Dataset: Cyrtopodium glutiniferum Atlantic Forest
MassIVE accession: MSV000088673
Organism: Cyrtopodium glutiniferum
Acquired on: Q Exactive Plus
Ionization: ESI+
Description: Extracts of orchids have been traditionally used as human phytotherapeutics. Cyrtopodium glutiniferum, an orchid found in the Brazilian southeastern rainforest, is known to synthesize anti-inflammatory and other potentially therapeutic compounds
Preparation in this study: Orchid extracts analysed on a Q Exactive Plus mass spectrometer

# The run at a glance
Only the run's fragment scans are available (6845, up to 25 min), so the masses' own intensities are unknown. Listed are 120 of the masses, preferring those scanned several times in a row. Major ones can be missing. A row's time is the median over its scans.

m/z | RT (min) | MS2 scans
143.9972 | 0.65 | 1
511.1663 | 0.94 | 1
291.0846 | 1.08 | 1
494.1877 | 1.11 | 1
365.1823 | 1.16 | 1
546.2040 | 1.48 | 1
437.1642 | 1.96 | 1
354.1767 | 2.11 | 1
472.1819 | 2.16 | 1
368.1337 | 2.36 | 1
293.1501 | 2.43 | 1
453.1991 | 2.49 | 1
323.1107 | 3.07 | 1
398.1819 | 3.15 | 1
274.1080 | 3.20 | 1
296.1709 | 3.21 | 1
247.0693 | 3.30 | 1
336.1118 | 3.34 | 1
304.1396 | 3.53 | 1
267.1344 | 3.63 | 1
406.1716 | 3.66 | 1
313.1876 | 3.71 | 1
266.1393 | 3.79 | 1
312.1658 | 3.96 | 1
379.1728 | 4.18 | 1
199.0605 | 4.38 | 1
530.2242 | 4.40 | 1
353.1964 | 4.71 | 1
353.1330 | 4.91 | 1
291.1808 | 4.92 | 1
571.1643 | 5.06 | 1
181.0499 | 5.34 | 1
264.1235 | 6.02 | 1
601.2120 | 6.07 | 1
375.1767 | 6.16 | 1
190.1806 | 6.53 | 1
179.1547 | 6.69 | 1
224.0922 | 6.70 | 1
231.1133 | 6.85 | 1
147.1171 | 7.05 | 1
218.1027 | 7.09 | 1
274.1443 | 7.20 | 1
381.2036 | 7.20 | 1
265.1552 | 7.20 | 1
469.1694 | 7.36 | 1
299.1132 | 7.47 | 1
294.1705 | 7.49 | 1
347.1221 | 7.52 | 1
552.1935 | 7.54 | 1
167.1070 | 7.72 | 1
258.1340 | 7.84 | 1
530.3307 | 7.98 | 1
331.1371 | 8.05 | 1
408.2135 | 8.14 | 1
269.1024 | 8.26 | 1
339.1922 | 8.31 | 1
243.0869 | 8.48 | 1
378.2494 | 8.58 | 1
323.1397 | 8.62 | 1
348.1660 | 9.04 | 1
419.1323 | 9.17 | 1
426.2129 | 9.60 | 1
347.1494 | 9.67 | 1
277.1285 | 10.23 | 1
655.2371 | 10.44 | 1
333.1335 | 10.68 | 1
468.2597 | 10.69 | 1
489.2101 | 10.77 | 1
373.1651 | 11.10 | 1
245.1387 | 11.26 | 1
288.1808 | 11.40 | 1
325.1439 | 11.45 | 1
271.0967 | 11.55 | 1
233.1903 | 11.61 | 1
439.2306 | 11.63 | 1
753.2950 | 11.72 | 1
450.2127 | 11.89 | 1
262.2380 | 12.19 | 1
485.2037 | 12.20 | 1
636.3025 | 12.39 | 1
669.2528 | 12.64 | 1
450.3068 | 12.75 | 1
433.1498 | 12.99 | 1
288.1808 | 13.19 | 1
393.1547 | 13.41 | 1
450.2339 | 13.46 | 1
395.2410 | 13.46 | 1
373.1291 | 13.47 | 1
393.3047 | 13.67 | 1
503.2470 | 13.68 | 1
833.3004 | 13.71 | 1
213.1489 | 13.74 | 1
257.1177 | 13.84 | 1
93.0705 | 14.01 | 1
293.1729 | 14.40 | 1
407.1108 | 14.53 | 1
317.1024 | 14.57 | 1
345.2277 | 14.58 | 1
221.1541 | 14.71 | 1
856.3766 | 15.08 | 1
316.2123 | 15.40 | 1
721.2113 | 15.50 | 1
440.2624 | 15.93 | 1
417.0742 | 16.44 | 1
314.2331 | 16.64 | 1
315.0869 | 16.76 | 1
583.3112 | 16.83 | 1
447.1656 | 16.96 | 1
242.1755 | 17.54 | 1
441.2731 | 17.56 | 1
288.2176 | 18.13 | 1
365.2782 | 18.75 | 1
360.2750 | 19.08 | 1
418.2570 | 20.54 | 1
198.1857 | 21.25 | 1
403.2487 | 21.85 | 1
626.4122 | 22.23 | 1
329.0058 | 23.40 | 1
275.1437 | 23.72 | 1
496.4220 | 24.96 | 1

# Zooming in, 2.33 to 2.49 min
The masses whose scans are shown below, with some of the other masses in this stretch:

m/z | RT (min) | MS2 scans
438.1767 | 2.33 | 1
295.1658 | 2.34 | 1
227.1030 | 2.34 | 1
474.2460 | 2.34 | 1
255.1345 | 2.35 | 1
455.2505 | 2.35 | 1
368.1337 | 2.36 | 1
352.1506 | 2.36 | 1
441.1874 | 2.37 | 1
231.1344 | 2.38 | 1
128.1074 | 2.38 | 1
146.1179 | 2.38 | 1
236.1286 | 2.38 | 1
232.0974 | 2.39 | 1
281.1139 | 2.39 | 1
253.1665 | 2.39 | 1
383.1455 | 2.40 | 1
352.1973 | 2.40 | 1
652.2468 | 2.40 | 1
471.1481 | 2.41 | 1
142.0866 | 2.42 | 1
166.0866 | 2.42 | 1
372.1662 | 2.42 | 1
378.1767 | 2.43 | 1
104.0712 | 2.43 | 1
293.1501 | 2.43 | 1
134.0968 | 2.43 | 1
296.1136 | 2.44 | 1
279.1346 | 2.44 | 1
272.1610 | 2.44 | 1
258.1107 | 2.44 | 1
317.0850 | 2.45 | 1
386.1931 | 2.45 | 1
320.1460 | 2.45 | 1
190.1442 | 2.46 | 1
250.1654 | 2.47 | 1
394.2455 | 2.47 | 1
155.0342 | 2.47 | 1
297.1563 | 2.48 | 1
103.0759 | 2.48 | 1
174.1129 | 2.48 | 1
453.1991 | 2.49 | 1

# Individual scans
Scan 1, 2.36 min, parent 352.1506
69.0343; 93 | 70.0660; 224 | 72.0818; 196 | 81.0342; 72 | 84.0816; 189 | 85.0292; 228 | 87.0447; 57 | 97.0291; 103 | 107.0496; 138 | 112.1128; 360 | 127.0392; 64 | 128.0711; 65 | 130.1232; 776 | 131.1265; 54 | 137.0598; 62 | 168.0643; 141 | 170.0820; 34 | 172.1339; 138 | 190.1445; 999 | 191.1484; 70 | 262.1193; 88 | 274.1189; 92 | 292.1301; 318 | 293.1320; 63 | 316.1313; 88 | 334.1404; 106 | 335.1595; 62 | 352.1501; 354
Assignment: Best formula C16H21N3O6 as [M+H]+; not identified further.
Fragment ions:
- 352.1501 = C16H22N3O6+ (precursor)
- 316.1313 = C16H18N3O4+ (loss of 2 H2O)
- 292.1301 = C14H18N3O4+ (loss of C2H4O2)
- 262.1193 = C13H16N3O3+ (loss of C3H6O3)
- 172.1339 = C9H18NO2+
- 137.0598 = C8H9O2+
- 130.1232 = C7H16NO+
- 128.0711 = C6H10NO2+
- 127.0392 = C6H7O3+
- 112.1128 = C7H14N+
- 107.0496 = C7H7O+
- 97.0291 = C5H5O2+
- 87.0447 = C4H7O2+
- 85.0292 = C4H5O2+
- 84.0816 = C5H10N+
- 81.0342 = C5H5O+
- 72.0818 = C4H10N+
- 70.0660 = C4H8N+
- 69.0343 = C4H5O+

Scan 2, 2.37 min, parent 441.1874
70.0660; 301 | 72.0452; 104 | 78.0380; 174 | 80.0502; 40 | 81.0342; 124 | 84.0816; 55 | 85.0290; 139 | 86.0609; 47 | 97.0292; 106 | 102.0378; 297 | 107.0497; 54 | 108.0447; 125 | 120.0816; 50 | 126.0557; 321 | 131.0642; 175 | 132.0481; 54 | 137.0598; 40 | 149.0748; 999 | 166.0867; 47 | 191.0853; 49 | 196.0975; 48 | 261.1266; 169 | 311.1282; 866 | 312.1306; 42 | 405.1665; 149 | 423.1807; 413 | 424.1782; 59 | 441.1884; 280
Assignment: Best ion formula, uncertain: C20H29N2O9+. The call may need more than this one scan.

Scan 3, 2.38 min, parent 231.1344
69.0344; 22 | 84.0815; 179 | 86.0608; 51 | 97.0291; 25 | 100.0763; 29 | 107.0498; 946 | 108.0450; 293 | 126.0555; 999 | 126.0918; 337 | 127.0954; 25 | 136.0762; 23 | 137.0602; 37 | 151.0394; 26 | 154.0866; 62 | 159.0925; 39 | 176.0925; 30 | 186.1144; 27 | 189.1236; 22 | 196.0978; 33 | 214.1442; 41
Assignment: Best ion formula, uncertain: C10H19N2O4+.
Candidates for C10H18N2O4 [M+H]+, with the chance of each:
- N,N'-Diacetyl-lysine, CC(=O)NCCCCC(NC(C)=O)C(=O)O: 25%
- something else: 75%
Fragment ions:
- 154.0866 = C8H12NO2+ (loss of C2H7NO2)
- 126.0918 = C7H12NO+
- 126.0555 = C6H8NO2+
- 108.0450 = C6H6NO+
- 107.0498 = C7H7O+
- 86.0608 = C4H8NO+
- 84.0815 = C5H10N+

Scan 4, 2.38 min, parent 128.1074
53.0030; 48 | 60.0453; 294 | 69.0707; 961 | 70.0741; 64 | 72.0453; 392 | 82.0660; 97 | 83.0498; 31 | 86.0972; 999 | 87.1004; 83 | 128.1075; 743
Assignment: Ion formula C7H14NO+; adduct and structure open.
Fragment ions:
- 128.1075 = C7H14NO+ (precursor)
- 86.0972 = C5H12N+ (loss of C2H2O)
- 82.0660 = C5H8N+ (loss of C2H6O)
- 72.0453 = C3H6NO+ (loss of C4H8)
- 69.0707 = C5H9+ (loss of C2H5NO)
- 60.0453 = C2H6NO+ (loss of C5H8)
- 53.0030 = C3HO+

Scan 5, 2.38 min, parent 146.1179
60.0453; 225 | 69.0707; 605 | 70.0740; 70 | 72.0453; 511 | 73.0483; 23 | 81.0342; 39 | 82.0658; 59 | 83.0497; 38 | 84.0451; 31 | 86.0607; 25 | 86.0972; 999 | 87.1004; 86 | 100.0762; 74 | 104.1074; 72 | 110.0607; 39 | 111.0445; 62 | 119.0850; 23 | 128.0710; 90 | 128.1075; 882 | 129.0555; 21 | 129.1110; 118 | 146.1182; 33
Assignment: Ion formula C7H16NO2+; adduct and structure open.
Fragment ions:
- 146.1182 = C7H16NO2+ (precursor)
- 128.1075 = C7H14NO+ (loss of H2O)
- 104.1074 = C5H14NO+ (loss of C2H2O)
- 100.0762 = C5H10NO+ (loss of C2H6O)
- 86.0972 = C5H12N+ (loss of C2H4O2)
- 82.0658 = C5H8N+
- 72.0453 = C3H6NO+ (loss of C4H10O)
- 69.0707 = C5H9+ (loss of C2H7NO2)
- 60.0453 = C2H6NO+ (loss of C5H10O)

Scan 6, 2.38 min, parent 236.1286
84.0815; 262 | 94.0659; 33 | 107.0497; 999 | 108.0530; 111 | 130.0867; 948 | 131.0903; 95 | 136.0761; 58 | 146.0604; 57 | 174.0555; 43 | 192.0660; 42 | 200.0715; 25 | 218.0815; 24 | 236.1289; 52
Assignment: C13H18NO3+; most likely C13H17NO3 as [M+H]+. No structure assigned.
Fragment ions:
- 236.1289 = C13H18NO3+ (precursor)
- 192.0660 = C10H10NO3+ (loss of C3H8)
- 174.0555 = C10H8NO2+
- 146.0604 = C9H8NO+ (loss of C4H10O2)
- 136.0761 = C8H10NO+
- 130.0867 = C6H12NO2+
- 107.0497 = C7H7O+
- 84.0815 = C5H10N+

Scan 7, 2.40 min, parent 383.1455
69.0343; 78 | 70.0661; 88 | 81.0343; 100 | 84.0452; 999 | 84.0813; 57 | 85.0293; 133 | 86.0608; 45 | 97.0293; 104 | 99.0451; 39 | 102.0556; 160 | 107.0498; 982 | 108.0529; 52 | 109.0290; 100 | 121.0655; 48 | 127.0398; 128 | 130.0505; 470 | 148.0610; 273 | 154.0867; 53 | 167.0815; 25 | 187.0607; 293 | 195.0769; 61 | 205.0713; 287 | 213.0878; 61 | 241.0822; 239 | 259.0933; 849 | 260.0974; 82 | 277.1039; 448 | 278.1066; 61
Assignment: C17H23N2O8+; most likely C17H22N2O8 as [M+H]+. No structure assigned.
Fragment ions:
- 277.1039 = C10H17N2O7+
- 259.0933 = C10H15N2O6+
- 241.0822 = C10H13N2O5+
- 213.0878 = C9H13N2O4+
- 205.0713 = C8H13O6+
- 195.0769 = C9H11N2O3+
- 187.0607 = C8H11O5+
- 154.0867 = C8H12NO2+
- 148.0610 = C5H10NO4+
- 130.0505 = C5H8NO3+
- 127.0398 = C6H7O3+
- 121.0655 = C8H9O+
- 109.0290 = C6H5O2+
- 107.0498 = C7H7O+
- 102.0556 = C4H8NO2+
- 97.0293 = C5H5O2+
- 86.0608 = C4H8NO+
- 85.0293 = C4H5O2+
- 84.0813 = C5H10N+
- 84.0452 = C4H6NO+
- 81.0343 = C5H5O+
- 70.0661 = C4H8N+
- 69.0343 = C4H5O+

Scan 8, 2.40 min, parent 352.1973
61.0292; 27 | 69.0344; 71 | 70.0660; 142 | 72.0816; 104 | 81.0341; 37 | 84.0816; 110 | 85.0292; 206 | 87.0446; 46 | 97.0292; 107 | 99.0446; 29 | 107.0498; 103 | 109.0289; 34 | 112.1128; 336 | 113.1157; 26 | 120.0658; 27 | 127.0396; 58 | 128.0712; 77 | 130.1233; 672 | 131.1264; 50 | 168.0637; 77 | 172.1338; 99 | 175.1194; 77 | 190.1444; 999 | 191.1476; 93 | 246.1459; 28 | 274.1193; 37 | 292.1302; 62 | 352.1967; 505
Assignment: Ion formula C15H30NO8+; adduct and structure open.
Fragment ions:
- 352.1967 = C15H30NO8+ (precursor)
- 190.1444 = C9H20NO3+
- 172.1338 = C9H18NO2+
- 130.1233 = C7H16NO+
- 128.0712 = C6H10NO2+
- 127.0396 = C6H7O3+
- 112.1128 = C7H14N+
- 107.0498 = C7H7O+
- 97.0292 = C5H5O2+
- 87.0446 = C4H7O2+
- 85.0292 = C4H5O2+
- 84.0816 = C5H10N+
- 72.0816 = C4H10N+
- 70.0660 = C4H8N+
- 69.0344 = C4H5O+

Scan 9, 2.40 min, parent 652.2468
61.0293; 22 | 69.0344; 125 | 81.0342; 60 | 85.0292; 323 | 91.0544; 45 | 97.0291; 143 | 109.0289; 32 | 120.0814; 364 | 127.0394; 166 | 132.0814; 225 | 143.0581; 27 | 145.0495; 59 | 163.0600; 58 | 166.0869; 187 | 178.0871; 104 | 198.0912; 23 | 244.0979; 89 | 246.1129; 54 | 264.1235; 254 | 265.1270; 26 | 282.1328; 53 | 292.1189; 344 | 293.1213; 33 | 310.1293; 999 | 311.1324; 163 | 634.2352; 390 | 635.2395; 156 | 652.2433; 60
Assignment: C27H42NO17+; most likely C27H41NO17 as [M+H]+. No structure assigned.
Fragment ions:
- 652.2433 = C27H42NO17+ (precursor)
- 310.1293 = C15H20NO6+
- 292.1189 = C15H18NO5+
- 264.1235 = C14H18NO4+
- 246.1129 = C14H16NO3+
- 244.0979 = C14H14NO3+
- 178.0871 = C10H12NO2+
- 166.0869 = C9H12NO2+
- 163.0600 = C6H11O5+
- 145.0495 = C6H9O4+
- 132.0814 = C9H10N+
- 127.0394 = C6H7O3+
- 120.0814 = C8H10N+
- 97.0291 = C5H5O2+
- 91.0544 = C7H7+
- 85.0292 = C4H5O2+
- 81.0342 = C5H5O+
- 69.0344 = C4H5O+

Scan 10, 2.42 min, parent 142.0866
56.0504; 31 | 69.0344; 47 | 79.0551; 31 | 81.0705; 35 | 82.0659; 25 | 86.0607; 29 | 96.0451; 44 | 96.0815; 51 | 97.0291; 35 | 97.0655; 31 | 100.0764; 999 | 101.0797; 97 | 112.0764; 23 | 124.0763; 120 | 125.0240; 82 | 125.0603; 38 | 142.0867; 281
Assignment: Ion formula C7H12NO2+; adduct and structure open.
Fragment ions:
- 142.0867 = C7H12NO2+ (precursor)
- 124.0763 = C7H10NO+ (loss of H2O)
- 100.0764 = C5H10NO+ (loss of C2H2O)
- 96.0815 = C6H10N+ (loss of CH2O2)
- 96.0451 = C5H6NO+ (loss of C2H6O)
- 69.0344 = C4H5O+ (loss of C3H7NO)

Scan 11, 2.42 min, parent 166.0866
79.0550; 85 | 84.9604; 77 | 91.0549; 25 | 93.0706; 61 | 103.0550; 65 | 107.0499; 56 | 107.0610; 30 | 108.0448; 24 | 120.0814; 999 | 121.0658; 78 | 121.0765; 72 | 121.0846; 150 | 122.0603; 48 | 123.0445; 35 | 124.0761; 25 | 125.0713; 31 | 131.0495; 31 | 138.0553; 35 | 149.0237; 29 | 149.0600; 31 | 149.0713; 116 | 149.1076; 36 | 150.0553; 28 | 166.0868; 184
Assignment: Ion formula C9H12NO2+; adduct and structure open.
Fragment ions:
- 166.0868 = C9H12NO2+ (precursor)
- 122.0603 = C7H8NO+ (loss of C2H4O)
- 121.0658 = C8H9O+ (loss of CH3NO)
- 120.0814 = C8H10N+ (loss of CH2O2)
- 107.0499 = C7H7O+ (loss of C2H5NO)
- 103.0550 = C8H7+ (loss of CH5NO2)
- 93.0706 = C7H9+ (loss of C2H3NO2)
- 79.0550 = C6H7+ (loss of C3H5NO2)

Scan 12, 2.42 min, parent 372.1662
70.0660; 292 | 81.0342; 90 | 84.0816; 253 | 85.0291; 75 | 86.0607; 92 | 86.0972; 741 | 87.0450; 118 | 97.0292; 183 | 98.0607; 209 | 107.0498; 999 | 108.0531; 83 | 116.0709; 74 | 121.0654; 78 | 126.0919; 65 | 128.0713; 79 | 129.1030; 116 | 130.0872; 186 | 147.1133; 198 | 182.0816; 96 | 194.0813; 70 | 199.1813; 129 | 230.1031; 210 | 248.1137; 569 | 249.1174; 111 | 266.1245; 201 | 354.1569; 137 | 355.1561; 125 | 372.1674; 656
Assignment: Ion formula C17H26NO8+; adduct and structure open.
Fragment ions:
- 372.1674 = C17H26NO8+ (precursor)
- 354.1569 = C17H24NO7+ (loss of H2O)
- 266.1245 = C10H20NO7+
- 248.1137 = C10H18NO6+
- 230.1031 = C10H16NO5+
- 194.0813 = C10H12NO3+
- 182.0816 = C9H12NO3+
- 130.0872 = C6H12NO2+
- 128.0713 = C6H10NO2+
- 126.0919 = C7H12NO+
- 121.0654 = C8H9O+
- 116.0709 = C5H10NO2+
- 107.0498 = C7H7O+
- 98.0607 = C5H8NO+
- 97.0292 = C5H5O2+
- 87.0450 = C4H7O2+
- 86.0972 = C5H12N+
- 86.0607 = C4H8NO+
- 85.0291 = C4H5O2+
- 84.0816 = C5H10N+
- 81.0342 = C5H5O+
- 70.0660 = C4H8N+

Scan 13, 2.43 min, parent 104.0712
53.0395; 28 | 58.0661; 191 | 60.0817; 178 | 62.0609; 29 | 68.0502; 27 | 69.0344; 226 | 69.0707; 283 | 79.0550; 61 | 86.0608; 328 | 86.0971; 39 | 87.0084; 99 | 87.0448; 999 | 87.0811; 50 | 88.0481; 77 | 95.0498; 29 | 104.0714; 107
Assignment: Tentatively gamma-Aminobutyric acid, NCCCC(=O)O (C4H9NO2, [M+H]+).
Candidates for C4H9NO2 [M+H]+, with the chance of each:
- gamma-Aminobutyric acid, NCCCC(=O)O: 53%
- something else: 47%
Fragment ions:
- 104.0714 = C4H10NO2+ (precursor)
- 87.0448 = C4H7O2+ (loss of NH3)
- 86.0608 = C4H8NO+ (loss of H2O)
- 69.0344 = C4H5O+ (loss of H2O + NH3)
- 60.0817 = C3H10N+ (loss of CO2)
- 58.0661 = C3H8N+ (loss of CH2O2)

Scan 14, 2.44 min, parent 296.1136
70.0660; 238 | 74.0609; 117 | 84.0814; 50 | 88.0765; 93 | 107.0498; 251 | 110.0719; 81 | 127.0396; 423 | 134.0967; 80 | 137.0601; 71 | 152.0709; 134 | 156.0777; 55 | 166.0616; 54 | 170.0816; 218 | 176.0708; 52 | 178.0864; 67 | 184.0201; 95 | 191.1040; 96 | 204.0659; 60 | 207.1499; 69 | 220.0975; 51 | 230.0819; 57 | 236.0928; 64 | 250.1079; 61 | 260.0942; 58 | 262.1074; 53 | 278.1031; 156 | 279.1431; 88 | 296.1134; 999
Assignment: Ion formula C14H18NO6+; adduct and structure open.
Fragment ions:
- 296.1134 = C14H18NO6+ (precursor)
- 278.1031 = C14H16NO5+ (loss of H2O)
- 250.1079 = C13H16NO4+ (loss of CH2O2)
- 236.0928 = C12H14NO4+ (loss of C2H4O2)
- 230.0819 = C13H12NO3+
- 220.0975 = C12H14NO3+ (loss of C2H4O3)
- 204.0659 = C11H10NO3+ (loss of C3H8O3)
- 178.0864 = C10H12NO2+
- 176.0708 = C10H10NO2+
- 170.0816 = C8H12NO3+
- 152.0709 = C8H10NO2+
- 137.0601 = C8H9O2+
- 134.0967 = C9H12N+
- 127.0396 = C6H7O3+
- 107.0498 = C7H7O+
- 88.0765 = C4H10NO+
- 84.0814 = C5H10N+
- 74.0609 = C3H8NO+
- 70.0660 = C4H8N+

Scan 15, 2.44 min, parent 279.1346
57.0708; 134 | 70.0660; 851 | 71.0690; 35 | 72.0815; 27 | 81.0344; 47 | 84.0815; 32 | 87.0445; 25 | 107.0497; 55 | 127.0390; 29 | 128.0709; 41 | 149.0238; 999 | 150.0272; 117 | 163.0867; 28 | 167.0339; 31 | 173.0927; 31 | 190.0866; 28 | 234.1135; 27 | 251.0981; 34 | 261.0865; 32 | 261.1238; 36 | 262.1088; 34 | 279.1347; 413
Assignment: C14H19N2O4+; most likely C14H18N2O4 as [M+H]+. No structure assigned.
Candidates for C14H18N2O4 [M+H]+, with the chance of each:
- prolyltyrosine, O=C(O)C(Cc1ccc(O)cc1)NC(=O)C1CCCN1: 49%
- O=CN(C1CCCN1)C(Cc1ccc(O)cc1)C(=O)O: 3%
- something else: 48%
Fragment ions:
- 279.1347 = C14H19N2O4+ (precursor)
- 149.0238 = C8H5O3+
- 128.0709 = C6H10NO2+
- 107.0497 = C7H7O+
- 81.0344 = C5H5O+
- 70.0660 = C4H8N+
- 57.0708 = C4H9+

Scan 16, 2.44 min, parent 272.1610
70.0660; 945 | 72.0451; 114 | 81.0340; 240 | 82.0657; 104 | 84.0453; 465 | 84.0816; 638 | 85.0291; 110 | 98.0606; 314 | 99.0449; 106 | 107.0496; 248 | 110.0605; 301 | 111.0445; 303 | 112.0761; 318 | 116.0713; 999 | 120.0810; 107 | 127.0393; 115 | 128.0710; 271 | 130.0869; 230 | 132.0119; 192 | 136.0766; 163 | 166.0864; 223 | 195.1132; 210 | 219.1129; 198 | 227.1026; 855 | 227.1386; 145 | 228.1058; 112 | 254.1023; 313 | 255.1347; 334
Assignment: Ion formula C12H22N3O4+; adduct and structure open.
Fragment ions:
- 255.1347 = C12H19N2O4+ (loss of NH3)
- 195.1132 = C10H15N2O2+ (loss of C2H7NO2)
- 166.0864 = C9H12NO2+
- 136.0766 = C8H10NO+
- 130.0869 = C6H12NO2+
- 128.0710 = C6H10NO2+
- 127.0393 = C6H7O3+
- 120.0810 = C8H10N+
- 116.0713 = C5H10NO2+
- 112.0761 = C6H10NO+
- 111.0445 = C6H7O2+
- 110.0605 = C6H8NO+
- 107.0496 = C7H7O+
- 99.0449 = C5H7O2+
- 98.0606 = C5H8NO+
- 85.0291 = C4H5O2+
- 84.0816 = C5H10N+
- 84.0453 = C4H6NO+
- 82.0657 = C5H8N+
- 81.0340 = C5H5O+
- 72.0451 = C3H6NO+
- 70.0660 = C4H8N+

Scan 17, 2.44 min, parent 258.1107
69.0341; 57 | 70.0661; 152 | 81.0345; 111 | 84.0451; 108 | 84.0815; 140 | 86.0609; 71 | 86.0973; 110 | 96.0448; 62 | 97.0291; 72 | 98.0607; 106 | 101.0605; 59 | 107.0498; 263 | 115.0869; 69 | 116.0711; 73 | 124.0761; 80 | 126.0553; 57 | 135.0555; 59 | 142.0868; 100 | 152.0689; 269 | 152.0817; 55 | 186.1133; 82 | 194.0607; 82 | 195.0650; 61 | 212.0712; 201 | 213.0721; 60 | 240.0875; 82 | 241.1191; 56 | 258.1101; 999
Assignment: Appears at about the same time as scan 6, and together they fit one molecule, C13H17NO3, as [M+H]+ there and [M+Na]+ here. Tentatively O=C(O)C1(NCc2ccccc2O)CCCC1 or a related isomer (C13H17NO3, [M+Na]+).
Fragment ions:
- 258.1101 = C13H17NNaO3+ (precursor)
- 186.1133 = C9H16NO3+ (loss of C4HNa)
- 152.0689 = C6H11NNaO2+
- 142.0868 = C7H12NO2+
- 126.0553 = C6H8NO2+
- 124.0761 = C7H10NO+
- 116.0711 = C5H10NO2+
- 107.0498 = C7H7O+
- 101.0605 = C5H9O2+
- 98.0607 = C5H8NO+
- 97.0291 = C5H5O2+
- 96.0448 = C5H6NO+
- 86.0973 = C5H12N+
- 86.0609 = C4H8NO+
- 84.0815 = C5H10N+
- 84.0451 = C4H6NO+
- 81.0345 = C5H5O+
- 70.0661 = C4H8N+
- 69.0341 = C4H5O+

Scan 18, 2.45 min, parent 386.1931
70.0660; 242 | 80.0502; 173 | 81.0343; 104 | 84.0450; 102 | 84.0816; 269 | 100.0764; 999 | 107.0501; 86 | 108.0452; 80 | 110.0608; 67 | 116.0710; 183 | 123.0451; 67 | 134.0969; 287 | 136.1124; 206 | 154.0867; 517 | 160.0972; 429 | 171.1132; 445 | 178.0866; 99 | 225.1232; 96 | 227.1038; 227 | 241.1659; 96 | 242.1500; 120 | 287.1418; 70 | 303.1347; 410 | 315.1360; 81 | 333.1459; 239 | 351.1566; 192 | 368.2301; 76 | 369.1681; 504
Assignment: Best ion formula, uncertain: C17H28N3O7+.
Fragment ions:
- 369.1681 = C17H25N2O7+ (loss of NH3)
- 351.1566 = C17H23N2O6+ (loss of H2O + NH3)
- 333.1459 = C17H21N2O5+ (loss of 2 H2O + NH3)
- 315.1360 = C17H19N2O4+
- 303.1347 = C16H19N2O4+
- 227.1038 = C10H15N2O4+
- 178.0866 = C10H12NO2+
- 171.1132 = C8H15N2O2+
- 160.0972 = C7H14NO3+
- 154.0867 = C8H12NO2+
- 136.1124 = C9H14N+
- 134.0969 = C9H12N+
- 123.0451 = C7H7O2+
- 116.0710 = C5H10NO2+
- 110.0608 = C6H8NO+
- 108.0452 = C6H6NO+
- 107.0501 = C7H7O+
- 100.0764 = C5H10NO+
- 84.0816 = C5H10N+
- 84.0450 = C4H6NO+
- 81.0343 = C5H5O+
- 80.0502 = C5H6N+
- 70.0660 = C4H8N+

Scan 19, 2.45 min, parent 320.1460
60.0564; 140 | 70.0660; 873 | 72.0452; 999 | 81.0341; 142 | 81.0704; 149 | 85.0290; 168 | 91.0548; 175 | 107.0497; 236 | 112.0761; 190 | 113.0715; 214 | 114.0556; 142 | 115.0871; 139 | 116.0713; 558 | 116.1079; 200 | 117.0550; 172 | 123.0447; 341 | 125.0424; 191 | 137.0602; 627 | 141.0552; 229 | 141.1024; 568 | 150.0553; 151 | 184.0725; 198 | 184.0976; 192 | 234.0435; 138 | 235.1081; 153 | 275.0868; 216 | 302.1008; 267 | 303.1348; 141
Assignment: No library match. Formula candidates: C12H22N3O7+, score 0.60. If right, neutral C12H21N3O7, [M+H]+. Assuming C12H22N3O7+: fragment formulas: 184.0976 C9H14NO3+, 150.0553 C8H8NO2+, 141.1024 C7H13N2O+, 141.0552 C7H9O3+, 137.0602 C8H9O2+, 123.0447 C7H7O2+, 117.0550 C5H9O3+, 116.1079 C6H14NO+, 116.0713 C5H10NO2+, 115.0871 C5H11N2O+, 114.0556 C5H8NO2+, 113.0715 C5H9N2O+, 112.0761 C6H10NO+, 107.0497 C7H7O+, 91.0548 C7H7+, 85.0290 C4H5O2+, 81.0704 C6H9+, 81.0341 C5H5O+, 72.0452 C3H6NO+, 70.0660 C4H8N+.

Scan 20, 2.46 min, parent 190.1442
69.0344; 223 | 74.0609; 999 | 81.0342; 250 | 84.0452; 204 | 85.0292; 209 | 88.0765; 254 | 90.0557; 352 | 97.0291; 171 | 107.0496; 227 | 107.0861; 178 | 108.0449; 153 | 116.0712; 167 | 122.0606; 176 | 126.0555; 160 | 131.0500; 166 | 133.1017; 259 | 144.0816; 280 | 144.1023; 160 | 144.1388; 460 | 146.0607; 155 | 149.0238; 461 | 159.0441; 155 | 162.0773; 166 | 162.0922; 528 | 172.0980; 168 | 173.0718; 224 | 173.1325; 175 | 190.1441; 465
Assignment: C9H20NO3+; most likely C9H19NO3 as [M+H]+. No structure assigned. Class: Carboxylic acids and derivatives.
Fragment ions:
- 190.1441 = C9H20NO3+ (precursor)
- 144.1388 = C8H18NO+ (loss of CH2O2)
- 144.1023 = C7H14NO2+ (loss of C2H6O)
- 116.0712 = C5H10NO2+ (loss of C4H10O)
- 107.0861 = C8H11+
- 97.0291 = C5H5O2+
- 90.0557 = C3H8NO2+
- 88.0765 = C4H10NO+
- 85.0292 = C4H5O2+
- 84.0452 = C4H6NO+
- 81.0342 = C5H5O+
- 74.0609 = C3H8NO+
- 69.0344 = C4H5O+

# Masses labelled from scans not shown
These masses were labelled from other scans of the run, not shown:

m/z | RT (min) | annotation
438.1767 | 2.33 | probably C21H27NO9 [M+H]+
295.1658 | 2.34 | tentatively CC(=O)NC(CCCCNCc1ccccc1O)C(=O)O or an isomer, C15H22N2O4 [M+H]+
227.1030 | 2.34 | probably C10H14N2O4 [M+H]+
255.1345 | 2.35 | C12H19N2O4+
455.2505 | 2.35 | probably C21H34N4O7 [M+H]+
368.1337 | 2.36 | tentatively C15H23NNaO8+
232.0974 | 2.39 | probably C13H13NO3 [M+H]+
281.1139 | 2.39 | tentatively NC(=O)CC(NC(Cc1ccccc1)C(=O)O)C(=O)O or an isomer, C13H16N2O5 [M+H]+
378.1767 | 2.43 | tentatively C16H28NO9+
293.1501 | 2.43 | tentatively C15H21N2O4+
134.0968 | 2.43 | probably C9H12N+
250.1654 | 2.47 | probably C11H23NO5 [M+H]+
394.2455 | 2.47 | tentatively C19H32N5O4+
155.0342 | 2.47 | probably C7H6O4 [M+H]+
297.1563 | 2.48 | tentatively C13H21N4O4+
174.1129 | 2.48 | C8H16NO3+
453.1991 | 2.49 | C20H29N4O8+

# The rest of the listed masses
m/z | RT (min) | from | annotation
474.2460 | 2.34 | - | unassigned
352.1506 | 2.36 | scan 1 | probably C16H21N3O6 [M+H]+
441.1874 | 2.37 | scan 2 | tentatively C20H29N2O9+
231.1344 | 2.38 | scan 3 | tentatively C10H19N2O4+
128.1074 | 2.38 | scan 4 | C7H14NO+
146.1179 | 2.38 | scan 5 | C7H16NO2+
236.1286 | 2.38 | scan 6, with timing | probably [M+H]+ of the molecule that gives 258.1107 (tentatively O=C(O)C1(NCc2ccccc2O)CCCC1 or an isomer)
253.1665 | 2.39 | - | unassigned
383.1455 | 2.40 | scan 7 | probably C17H22N2O8 [M+H]+
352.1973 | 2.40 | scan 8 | C15H30NO8+
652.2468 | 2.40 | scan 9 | probably C27H41NO17 [M+H]+
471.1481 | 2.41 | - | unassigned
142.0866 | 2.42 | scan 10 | C7H12NO2+
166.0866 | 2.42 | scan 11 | C9H12NO2+
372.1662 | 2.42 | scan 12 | C17H26NO8+
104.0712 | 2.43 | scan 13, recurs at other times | tentatively gamma-Aminobutyric acid, C4H9NO2 [M+H]+ (perhaps background, or a peak's tail)
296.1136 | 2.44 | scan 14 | C14H18NO6+
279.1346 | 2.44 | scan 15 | probably C14H18N2O4 [M+H]+
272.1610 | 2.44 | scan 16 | C12H22N3O4+
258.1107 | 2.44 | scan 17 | tentatively O=C(O)C1(NCc2ccccc2O)CCCC1 or an isomer, C13H17NO3 [M+Na]+
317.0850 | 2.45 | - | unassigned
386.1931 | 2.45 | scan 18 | tentatively C17H28N3O7+
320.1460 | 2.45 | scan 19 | unassigned
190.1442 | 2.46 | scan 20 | probably C9H19NO3 [M+H]+
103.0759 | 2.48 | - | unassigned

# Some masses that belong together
- At 2.44 min, 2 masses probably come from one molecule, tentatively O=C(O)C1(NCc2ccccc2O)CCCC1 or an isomer (C13H17NO3): 258.1107 [M+Na]+ and 236.1286 [M+H]+.